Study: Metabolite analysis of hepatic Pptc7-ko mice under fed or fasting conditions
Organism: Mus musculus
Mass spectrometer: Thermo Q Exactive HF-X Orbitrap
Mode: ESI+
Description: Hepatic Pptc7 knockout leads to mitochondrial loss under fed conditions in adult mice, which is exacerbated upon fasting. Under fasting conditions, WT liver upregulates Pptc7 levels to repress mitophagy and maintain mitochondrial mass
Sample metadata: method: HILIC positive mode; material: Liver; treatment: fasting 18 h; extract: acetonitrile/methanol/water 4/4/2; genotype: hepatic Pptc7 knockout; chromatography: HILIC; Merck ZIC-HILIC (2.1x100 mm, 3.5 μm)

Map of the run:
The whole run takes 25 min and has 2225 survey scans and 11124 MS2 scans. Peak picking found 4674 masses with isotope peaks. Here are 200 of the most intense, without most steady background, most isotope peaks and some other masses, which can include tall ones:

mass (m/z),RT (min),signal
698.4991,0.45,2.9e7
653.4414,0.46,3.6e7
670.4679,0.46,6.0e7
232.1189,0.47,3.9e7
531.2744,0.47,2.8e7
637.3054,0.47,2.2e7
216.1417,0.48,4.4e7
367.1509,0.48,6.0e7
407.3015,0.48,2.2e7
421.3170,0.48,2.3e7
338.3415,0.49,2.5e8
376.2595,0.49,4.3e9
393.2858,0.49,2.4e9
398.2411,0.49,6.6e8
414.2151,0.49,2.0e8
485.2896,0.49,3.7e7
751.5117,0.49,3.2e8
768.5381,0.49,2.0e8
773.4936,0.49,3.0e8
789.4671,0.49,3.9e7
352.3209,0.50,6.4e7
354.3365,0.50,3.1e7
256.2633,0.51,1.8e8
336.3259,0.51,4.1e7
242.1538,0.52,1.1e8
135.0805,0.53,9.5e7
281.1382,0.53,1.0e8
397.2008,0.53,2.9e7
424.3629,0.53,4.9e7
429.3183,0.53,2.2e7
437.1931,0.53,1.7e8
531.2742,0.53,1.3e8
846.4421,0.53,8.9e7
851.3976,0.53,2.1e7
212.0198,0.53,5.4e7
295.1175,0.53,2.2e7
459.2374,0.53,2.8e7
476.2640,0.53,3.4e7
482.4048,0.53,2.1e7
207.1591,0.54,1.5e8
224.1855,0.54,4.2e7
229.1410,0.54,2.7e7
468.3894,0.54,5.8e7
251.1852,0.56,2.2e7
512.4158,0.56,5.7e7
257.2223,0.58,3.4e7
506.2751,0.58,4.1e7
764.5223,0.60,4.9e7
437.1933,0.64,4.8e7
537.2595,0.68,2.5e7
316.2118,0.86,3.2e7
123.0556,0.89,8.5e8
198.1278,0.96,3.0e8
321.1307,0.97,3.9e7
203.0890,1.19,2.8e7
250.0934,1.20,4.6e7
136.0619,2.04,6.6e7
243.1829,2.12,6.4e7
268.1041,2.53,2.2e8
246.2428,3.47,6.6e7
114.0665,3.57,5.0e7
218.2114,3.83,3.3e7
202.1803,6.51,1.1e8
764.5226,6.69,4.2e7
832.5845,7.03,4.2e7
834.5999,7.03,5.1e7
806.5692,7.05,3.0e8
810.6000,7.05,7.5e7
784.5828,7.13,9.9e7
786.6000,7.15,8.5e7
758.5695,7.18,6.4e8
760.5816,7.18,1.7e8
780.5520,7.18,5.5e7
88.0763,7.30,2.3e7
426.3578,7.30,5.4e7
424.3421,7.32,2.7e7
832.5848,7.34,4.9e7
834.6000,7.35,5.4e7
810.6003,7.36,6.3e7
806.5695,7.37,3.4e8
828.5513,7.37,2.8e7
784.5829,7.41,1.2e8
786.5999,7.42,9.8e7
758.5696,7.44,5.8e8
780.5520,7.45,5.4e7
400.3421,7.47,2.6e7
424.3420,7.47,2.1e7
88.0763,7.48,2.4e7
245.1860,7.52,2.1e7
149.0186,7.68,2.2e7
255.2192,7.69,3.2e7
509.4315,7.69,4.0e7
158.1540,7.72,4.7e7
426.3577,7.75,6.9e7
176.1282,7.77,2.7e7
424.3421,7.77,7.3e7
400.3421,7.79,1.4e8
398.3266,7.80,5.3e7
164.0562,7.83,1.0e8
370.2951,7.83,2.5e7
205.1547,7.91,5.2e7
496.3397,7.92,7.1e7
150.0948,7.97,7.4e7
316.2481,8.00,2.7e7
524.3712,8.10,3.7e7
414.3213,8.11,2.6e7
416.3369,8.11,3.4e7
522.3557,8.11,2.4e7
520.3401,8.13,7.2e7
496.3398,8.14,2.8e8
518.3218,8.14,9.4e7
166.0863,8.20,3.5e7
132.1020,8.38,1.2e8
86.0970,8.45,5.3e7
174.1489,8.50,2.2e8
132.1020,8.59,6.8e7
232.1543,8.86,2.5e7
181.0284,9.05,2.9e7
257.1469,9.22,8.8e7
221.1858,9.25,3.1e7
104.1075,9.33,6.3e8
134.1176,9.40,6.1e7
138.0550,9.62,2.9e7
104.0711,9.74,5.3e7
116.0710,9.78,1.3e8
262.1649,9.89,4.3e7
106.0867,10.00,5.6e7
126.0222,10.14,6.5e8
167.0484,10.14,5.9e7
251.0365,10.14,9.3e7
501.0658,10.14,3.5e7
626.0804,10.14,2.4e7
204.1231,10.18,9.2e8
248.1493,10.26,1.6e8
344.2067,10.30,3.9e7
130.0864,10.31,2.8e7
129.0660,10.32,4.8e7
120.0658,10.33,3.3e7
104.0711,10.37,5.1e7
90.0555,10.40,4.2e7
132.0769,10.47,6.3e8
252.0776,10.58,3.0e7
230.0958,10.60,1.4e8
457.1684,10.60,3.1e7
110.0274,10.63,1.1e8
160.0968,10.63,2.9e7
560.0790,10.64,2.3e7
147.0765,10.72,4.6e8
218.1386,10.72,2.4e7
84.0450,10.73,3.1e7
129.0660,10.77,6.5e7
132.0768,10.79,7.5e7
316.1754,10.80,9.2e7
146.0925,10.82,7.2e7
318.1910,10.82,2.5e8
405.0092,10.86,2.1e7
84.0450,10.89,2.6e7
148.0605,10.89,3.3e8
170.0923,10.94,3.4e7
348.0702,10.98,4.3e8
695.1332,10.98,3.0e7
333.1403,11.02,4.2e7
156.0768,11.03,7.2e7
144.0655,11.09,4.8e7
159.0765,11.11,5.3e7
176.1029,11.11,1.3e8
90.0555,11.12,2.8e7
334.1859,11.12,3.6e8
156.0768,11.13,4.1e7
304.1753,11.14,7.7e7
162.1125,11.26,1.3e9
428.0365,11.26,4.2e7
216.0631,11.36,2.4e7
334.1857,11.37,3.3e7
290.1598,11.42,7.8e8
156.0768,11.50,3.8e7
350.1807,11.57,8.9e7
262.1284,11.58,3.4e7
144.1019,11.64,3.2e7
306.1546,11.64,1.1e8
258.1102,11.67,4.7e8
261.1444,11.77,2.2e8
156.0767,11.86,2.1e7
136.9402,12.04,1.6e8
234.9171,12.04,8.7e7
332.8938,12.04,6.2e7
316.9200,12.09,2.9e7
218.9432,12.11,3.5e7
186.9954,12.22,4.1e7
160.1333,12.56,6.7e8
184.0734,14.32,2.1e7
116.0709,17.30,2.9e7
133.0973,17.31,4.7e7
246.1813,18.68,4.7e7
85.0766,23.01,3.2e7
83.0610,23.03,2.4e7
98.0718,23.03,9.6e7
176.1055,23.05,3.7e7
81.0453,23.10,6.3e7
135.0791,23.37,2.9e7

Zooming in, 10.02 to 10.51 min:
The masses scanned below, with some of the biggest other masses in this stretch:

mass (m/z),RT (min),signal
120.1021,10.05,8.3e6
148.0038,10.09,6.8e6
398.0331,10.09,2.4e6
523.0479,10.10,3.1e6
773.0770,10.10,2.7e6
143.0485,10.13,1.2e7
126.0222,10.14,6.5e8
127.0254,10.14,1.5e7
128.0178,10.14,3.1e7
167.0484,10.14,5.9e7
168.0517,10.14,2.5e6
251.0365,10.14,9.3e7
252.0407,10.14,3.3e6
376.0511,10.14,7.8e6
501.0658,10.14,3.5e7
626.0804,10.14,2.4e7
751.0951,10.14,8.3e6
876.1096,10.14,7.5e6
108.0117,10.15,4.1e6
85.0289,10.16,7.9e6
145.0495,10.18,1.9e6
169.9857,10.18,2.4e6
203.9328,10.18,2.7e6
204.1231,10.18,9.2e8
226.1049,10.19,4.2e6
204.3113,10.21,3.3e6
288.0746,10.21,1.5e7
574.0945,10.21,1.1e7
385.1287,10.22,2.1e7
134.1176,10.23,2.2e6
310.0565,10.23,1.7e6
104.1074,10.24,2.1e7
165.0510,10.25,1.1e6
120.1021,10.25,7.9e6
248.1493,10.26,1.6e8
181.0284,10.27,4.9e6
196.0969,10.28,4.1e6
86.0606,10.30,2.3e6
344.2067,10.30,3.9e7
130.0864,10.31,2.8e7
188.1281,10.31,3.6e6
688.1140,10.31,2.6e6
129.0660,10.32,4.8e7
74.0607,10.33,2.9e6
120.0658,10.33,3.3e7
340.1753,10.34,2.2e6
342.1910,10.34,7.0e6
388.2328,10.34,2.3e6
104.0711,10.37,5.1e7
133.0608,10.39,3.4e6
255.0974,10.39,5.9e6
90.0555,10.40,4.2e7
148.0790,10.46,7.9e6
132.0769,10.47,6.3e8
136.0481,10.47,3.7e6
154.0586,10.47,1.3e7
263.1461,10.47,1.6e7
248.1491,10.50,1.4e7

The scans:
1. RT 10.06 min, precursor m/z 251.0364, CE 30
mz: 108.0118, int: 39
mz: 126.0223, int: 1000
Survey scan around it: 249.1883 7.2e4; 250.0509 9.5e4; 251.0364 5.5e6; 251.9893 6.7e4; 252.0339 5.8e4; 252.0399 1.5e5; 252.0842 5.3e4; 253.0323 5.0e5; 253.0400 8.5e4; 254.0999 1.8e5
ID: Ion formula C4H15N2O6S2+; adduct and structure open.
Peak formulas, by exact mass: m/z 126.0223 C2H8NO3S+

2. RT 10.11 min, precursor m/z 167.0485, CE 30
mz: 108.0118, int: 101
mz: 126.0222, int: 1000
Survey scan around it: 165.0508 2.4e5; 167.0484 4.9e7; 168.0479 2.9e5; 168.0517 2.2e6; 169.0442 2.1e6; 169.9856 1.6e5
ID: Ion formula C4H11N2O3S+; adduct and structure open. Class: Organic sulfonic acids and derivatives.
Peak formulas, by exact mass: m/z 108.0118 C2H6NO2S+ loss of C2H5NO; m/z 126.0222 C2H8NO3S+ loss of C2H3N

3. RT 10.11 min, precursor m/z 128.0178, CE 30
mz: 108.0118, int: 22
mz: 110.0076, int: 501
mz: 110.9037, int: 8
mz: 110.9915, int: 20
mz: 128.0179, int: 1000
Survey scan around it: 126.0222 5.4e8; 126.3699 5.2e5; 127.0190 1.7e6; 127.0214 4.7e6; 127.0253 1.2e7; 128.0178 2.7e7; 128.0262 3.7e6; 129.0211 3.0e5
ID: Ion formula probably C2H7FNO2S+.
Peak formulas, by exact mass: m/z 108.0118 C2H6NO2S+ loss of HF; m/z 110.0076 C2H5FNOS+ loss of H2O; m/z 128.0179 precursor
Possible structures for C2H6FNO2S [M+H]+ (probability): 2-aminoethanesulfonyl fluoride, NCCS(=O)(=O)F, p=33%; none of these, p=67%

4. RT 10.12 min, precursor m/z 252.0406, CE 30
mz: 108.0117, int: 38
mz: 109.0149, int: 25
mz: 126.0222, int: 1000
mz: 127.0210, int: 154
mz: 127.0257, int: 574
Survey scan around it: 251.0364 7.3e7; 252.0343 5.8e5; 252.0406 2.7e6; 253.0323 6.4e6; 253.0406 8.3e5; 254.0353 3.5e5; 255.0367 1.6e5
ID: Ion formula probably C4H15N2O6S2+. What was isolated is the M+1 isotope of that ion.

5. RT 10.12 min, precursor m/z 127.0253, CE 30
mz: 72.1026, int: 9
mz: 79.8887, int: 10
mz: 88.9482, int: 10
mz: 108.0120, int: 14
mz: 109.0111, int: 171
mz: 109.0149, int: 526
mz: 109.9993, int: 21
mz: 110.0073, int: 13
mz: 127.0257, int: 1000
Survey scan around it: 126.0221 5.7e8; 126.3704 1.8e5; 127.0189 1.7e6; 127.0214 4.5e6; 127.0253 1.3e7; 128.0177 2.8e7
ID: Ion formula C2H8NO3S+; adduct and structure open. What was isolated is the M+1 isotope of that ion.

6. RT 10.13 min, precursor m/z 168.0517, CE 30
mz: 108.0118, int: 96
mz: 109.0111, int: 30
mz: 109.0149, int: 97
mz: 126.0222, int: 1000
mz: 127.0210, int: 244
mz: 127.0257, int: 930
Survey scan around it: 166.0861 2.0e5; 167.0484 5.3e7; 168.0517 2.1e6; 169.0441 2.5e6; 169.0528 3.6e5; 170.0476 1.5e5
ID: Ion formula C4H11N2O3S+; adduct and structure open. What was isolated is the M+1 isotope of that ion.

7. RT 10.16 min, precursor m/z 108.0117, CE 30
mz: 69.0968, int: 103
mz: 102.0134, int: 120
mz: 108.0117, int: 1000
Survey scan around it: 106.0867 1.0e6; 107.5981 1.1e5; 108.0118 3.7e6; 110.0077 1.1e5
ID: Appears at about the same time as scan 2, which has this ion among its fragments, so it may be a piece formed before the scan. Without that clue: Ion formula C2H6NO2S+; adduct and structure open. May be an in-source fragment.

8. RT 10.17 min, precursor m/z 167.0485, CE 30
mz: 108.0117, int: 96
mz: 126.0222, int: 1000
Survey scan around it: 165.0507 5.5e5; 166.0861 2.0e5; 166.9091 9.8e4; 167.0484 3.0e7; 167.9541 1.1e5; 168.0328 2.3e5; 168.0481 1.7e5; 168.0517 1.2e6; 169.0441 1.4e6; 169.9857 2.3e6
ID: Ion formula C4H11N2O3S+; adduct and structure open. Class: Organic sulfonic acids and derivatives.
Peak formulas, by exact mass: m/z 108.0117 C2H6NO2S+ loss of C2H5NO; m/z 126.0222 C2H8NO3S+ loss of C2H3N

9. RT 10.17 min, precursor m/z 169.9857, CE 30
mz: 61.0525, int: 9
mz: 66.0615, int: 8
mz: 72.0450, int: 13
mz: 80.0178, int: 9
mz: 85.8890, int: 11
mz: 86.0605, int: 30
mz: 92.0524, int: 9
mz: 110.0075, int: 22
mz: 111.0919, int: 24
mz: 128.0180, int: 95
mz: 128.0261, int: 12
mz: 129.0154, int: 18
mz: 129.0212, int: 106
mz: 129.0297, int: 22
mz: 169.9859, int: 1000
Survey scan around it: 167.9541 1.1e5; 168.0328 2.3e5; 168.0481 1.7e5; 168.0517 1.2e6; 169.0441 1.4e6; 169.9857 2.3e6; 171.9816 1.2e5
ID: Unknown.

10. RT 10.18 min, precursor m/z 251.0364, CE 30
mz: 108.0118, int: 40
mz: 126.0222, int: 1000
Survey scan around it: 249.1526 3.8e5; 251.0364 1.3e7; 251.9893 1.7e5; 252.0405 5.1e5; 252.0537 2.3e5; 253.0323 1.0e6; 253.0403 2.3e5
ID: Ion formula C4H15N2O6S2+; adduct and structure open.
Peak formulas, by exact mass: m/z 126.0222 C2H8NO3S+

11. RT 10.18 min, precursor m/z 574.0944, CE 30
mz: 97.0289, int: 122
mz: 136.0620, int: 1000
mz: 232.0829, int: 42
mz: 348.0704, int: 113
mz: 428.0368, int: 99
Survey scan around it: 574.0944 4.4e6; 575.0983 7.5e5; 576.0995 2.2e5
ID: Ion C16H26N5O14P2+, likely [M+H]+ of C16H25N5O14P2; structure open. Class: Purine nucleotides.
Peak formulas, by exact mass: m/z 97.0289 C5H5O2+; m/z 136.0620 C5H6N5+; m/z 428.0368 C9H20NO14P2+
Possible structures for C16H25N5O14P2 [M+H]+ (probability): CC1OC(OP(=O)(O)OP(=O)(O)OCC2OC(n3cnc4c(N)ncnc43)C(O)C2O)C(O)C(O)C1O, p=17%; CC(OP(=O)(OCC1OC(n2cnc3c(N)ncnc32)C(O)C1O)OP(=O)(O)O)C(O)C(O)C(O)C=O, p=4%; none of these, p=79%

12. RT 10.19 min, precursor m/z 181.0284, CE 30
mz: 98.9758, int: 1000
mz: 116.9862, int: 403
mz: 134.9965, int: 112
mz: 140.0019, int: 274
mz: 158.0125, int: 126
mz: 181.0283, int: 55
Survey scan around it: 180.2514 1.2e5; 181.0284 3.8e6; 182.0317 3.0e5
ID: Probably not a sample metabolite as such: calcium adduct ion, CaC6H9N2O2+.

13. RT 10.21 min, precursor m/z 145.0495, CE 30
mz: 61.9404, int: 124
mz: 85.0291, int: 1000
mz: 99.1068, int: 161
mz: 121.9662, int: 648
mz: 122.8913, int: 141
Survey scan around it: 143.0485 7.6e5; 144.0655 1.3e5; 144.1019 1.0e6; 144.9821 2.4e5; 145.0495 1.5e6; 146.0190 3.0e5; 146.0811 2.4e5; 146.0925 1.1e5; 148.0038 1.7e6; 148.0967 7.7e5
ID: Ion formula C6H9O4+; adduct and structure open.

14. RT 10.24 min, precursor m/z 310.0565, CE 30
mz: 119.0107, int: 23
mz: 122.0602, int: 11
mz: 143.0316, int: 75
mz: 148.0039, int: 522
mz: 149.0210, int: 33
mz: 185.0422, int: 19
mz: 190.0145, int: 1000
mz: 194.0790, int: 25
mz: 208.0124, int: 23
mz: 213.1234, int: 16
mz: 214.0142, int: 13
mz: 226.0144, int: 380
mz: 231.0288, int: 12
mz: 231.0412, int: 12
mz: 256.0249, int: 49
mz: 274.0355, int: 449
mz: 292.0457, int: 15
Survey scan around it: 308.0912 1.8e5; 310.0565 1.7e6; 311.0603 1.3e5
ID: Ion C8H17NNaO8S+, likely [M+Na]+ of C8H17NO8S; structure open.
Peak formulas, by exact mass: m/z 143.0316 C4H8NaO4+; m/z 190.0145 C4H9NNaO4S+
Possible structures for C8H17NO8S [M+Na]+ (probability): O=CC(NCCS(=O)(=O)O)C(O)C(O)C(O)CO (in silico), p=18%; none of these, p=82%

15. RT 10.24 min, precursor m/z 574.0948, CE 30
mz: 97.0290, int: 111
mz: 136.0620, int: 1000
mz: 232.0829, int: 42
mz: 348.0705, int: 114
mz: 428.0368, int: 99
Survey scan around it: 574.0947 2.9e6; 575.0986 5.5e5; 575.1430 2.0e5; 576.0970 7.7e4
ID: Ion C16H26N5O14P2+, likely [M+H]+ of C16H25N5O14P2; structure open. Class: Purine nucleotides.
Peak formulas, by exact mass: m/z 97.0290 C5H5O2+; m/z 136.0620 C5H6N5+; m/z 348.0705 C9H19NO11P+; m/z 428.0368 C9H20NO14P2+
Possible structures for C16H25N5O14P2 [M+H]+ (probability): CC1OC(OP(=O)(O)OP(=O)(O)OCC2OC(n3cnc4c(N)ncnc43)C(O)C2O)C(O)C(O)C1O, p=17%; CC(OP(=O)(OCC1OC(n2cnc3c(N)ncnc32)C(O)C1O)OP(=O)(O)O)C(O)C(O)C(O)C=O, p=4%; none of these, p=79%

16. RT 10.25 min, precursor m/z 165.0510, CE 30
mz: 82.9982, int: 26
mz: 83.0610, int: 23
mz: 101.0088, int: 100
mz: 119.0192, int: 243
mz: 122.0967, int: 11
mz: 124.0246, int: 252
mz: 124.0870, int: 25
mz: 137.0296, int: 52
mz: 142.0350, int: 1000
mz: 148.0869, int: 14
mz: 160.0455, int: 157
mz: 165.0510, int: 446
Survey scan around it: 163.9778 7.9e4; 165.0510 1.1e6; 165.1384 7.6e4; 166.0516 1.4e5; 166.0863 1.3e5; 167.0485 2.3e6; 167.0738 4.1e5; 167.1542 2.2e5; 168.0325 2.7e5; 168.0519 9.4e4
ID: Probably not a sample metabolite as such: magnesium adduct ion, MgC6H9N2O2+.

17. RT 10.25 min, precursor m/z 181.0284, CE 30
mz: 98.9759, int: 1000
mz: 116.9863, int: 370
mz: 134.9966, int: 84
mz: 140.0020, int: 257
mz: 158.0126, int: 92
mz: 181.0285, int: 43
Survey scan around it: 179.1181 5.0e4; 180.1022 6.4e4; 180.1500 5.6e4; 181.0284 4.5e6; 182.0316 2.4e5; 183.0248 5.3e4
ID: Probably not a sample metabolite as such: calcium adduct ion, CaC6H9N2O2+.

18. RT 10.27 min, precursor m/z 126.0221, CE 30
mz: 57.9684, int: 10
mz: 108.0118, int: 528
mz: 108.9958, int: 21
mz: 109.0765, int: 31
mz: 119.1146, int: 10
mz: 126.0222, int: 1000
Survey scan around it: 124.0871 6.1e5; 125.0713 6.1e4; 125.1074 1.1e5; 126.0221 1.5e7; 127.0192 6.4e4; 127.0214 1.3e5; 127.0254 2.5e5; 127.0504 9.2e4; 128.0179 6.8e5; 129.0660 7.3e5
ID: Likely Taurine, NCCS(=O)(=O)O or a close isomer (C2H7NO3S, [M+H]+). Class: Organic sulfonic acids and derivatives.
Peak formulas, by exact mass: m/z 108.0118 C2H6NO2S+ loss of H2O; m/z 126.0222 precursor
Possible structures for C2H7NO3S [M+H]+ (probability): Taurine, NCCS(=O)(=O)O, p=47%; none of these, p=53%

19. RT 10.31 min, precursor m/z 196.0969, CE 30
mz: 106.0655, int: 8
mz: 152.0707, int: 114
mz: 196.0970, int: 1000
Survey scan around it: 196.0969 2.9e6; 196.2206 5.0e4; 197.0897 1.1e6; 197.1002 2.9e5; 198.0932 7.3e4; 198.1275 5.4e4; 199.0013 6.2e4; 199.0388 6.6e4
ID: Ion formula C10H14NO3+; adduct and structure open.
Peak formulas, by exact mass: m/z 106.0655 C7H8N+ loss of C3H6O3; m/z 152.0707 C8H10NO2+ loss of C2H4O; m/z 196.0970 precursor

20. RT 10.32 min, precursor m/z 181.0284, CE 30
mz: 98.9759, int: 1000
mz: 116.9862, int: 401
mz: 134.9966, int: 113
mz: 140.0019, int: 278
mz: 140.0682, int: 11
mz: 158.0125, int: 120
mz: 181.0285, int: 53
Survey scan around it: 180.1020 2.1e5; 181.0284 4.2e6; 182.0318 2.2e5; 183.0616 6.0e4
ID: Probably not a sample metabolite as such: calcium adduct ion, CaC6H9N2O2+.

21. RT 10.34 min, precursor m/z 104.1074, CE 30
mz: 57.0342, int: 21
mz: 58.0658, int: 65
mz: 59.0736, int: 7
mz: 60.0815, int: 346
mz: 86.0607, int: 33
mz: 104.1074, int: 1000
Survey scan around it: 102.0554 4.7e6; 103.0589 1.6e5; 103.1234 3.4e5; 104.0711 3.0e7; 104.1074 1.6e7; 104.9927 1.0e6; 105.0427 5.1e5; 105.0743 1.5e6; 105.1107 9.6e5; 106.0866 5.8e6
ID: [M]+ of C5H14NO, probably Choline, C[N+](C)(C)CCO. Class: Organonitrogen compounds. A better scan would help confirm this. The spectrum may be mixed.
Peak formulas, by exact mass: m/z 57.0342 C3H5O+; m/z 58.0658 C3H8N+ dimethyliminium; m/z 60.0815 C3H10N+ protonated trimethylamine; m/z 104.1074 precursor
Possible structures for C5H14NO [M]+ (probability): Choline, C[N+](C)(C)CCO, p=84%; none of these, p=16%

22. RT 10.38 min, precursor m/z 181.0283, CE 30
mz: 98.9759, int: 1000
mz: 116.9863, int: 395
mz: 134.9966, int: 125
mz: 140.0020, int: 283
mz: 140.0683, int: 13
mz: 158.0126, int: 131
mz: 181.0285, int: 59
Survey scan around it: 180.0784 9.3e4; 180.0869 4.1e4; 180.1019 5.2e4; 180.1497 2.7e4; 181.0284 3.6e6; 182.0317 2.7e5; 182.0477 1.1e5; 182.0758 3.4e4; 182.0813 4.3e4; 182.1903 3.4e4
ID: Probably not a sample metabolite as such: calcium adduct ion, CaC6H9N2O2+.

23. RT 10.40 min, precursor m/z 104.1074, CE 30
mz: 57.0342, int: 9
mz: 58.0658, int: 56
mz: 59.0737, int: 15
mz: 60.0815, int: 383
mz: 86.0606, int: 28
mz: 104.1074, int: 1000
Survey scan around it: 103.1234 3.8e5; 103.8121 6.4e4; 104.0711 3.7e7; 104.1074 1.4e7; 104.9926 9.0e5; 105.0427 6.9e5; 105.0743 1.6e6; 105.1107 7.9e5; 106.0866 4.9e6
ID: [M]+ of C5H14NO, probably Choline, C[N+](C)(C)CCO. Class: Organonitrogen compounds. A better scan would help confirm this. The spectrum may be mixed.
Peak formulas, by exact mass: m/z 58.0658 C3H8N+ dimethyliminium; m/z 60.0815 C3H10N+ protonated trimethylamine; m/z 104.1074 precursor
Possible structures for C5H14NO [M]+ (probability): Choline, C[N+](C)(C)CCO, p=85%; none of these, p=15%

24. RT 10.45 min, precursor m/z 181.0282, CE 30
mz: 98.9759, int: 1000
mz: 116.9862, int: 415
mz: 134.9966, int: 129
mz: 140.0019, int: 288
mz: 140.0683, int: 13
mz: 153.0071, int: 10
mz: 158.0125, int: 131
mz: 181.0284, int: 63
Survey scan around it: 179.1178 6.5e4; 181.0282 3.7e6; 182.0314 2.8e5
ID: Probably not a sample metabolite as such: calcium adduct ion, CaC6H9N2O2+.

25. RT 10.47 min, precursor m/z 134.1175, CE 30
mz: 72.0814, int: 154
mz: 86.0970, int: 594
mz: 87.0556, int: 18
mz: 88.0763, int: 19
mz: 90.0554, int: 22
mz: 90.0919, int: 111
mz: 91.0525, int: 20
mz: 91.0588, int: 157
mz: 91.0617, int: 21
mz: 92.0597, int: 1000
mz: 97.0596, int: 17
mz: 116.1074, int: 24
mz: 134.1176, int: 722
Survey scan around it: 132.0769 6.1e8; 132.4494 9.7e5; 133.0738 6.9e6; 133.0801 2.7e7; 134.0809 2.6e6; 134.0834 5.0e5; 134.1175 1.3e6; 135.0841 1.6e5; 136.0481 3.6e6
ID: Ion formula C6H16NO2+; adduct and structure open. The spectrum may be mixed.

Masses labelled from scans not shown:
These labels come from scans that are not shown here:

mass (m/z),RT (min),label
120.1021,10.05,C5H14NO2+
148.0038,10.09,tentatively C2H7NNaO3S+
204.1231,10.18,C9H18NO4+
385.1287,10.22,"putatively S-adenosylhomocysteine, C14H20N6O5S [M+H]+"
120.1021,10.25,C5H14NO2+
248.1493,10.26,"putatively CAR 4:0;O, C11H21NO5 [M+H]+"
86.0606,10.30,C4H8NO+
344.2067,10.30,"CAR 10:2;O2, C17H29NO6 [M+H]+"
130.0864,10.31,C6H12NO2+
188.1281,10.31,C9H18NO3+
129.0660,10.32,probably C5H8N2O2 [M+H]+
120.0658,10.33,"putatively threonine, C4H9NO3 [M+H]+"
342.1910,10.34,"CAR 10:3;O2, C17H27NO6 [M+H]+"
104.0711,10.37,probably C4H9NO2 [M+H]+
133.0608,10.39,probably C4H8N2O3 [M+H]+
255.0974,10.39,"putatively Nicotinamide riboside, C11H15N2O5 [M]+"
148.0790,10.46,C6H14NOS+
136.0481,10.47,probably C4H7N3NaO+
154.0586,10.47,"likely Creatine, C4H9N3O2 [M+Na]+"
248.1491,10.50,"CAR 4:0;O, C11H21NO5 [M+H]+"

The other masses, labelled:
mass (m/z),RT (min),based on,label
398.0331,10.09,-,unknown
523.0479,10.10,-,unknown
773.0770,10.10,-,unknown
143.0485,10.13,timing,probably [M+NH4]+ of the molecule that gives 126.0222 (likely Taurine or an isomer)
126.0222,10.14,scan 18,"likely Taurine or an isomer, C2H7NO3S [M+H]+"
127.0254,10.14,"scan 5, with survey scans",probably an isotope peak of 126.0222
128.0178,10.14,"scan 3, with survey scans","probably an isotope peak of 126.0222, and not the ion that its scan alone suggests"
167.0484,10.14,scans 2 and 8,C4H11N2O3S+
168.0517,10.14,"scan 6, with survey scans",probably an isotope peak of 167.0484
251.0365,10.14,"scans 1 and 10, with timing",probably [2M+H]+ of the molecule that gives 126.0222 (likely Taurine or an isomer)
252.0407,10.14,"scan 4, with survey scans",probably an isotope peak of 251.0365
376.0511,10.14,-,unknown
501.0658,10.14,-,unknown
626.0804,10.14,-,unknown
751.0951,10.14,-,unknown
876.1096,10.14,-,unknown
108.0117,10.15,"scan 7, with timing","C2H6NO2S+, probably an in-source fragment of the molecule that gives 126.0222 (likely Taurine or an isomer)"
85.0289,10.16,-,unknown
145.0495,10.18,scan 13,probably C6H9O4+
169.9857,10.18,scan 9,unknown
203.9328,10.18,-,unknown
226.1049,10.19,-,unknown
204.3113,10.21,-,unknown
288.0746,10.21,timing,probably [M+H]+ of the molecule that gives 310.0565 (C8H17NO8S)
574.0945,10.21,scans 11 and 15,probably C16H25N5O14P2 [M+H]+
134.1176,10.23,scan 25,probably C6H16NO2+ (the spectrum may be mixed)
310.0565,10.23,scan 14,probably C8H17NO8S [M+Na]+
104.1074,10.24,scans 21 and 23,"likely Choline, C5H14NO [M]+ (the spectrum may be mixed)"
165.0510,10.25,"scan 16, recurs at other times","probably a magnesium adduct ion (perhaps background, or a peak's tail)"
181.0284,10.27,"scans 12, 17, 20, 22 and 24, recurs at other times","probably a calcium adduct ion (perhaps background, or a peak's tail)"
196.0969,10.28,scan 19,C10H14NO3+
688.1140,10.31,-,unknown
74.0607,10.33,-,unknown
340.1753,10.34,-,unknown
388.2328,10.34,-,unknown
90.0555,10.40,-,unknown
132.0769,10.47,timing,probably [M+H]+ of the molecule that gives 154.0586 (likely Creatine)
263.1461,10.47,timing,probably [2M+H]+ of the molecule that gives 154.0586 (likely Creatine)

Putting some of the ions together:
- At 10.14 min, 4 masses probably come from one molecule, likely Taurine or an isomer (C2H7NO3S): 126.0222 [M+H]+, 143.0485 [M+NH4]+, 251.0365 [2M+H]+ and 108.0117 fragment.
- At 10.23 min, 2 masses probably come from one molecule, C8H17NO8S: 310.0565 [M+Na]+ and 288.0746 [M+H]+.
- At 10.47 min, 3 masses probably come from one molecule, likely Creatine (C4H9N3O2): 154.0586 [M+Na]+, 132.0769 [M+H]+ and 263.1461 [2M+H]+.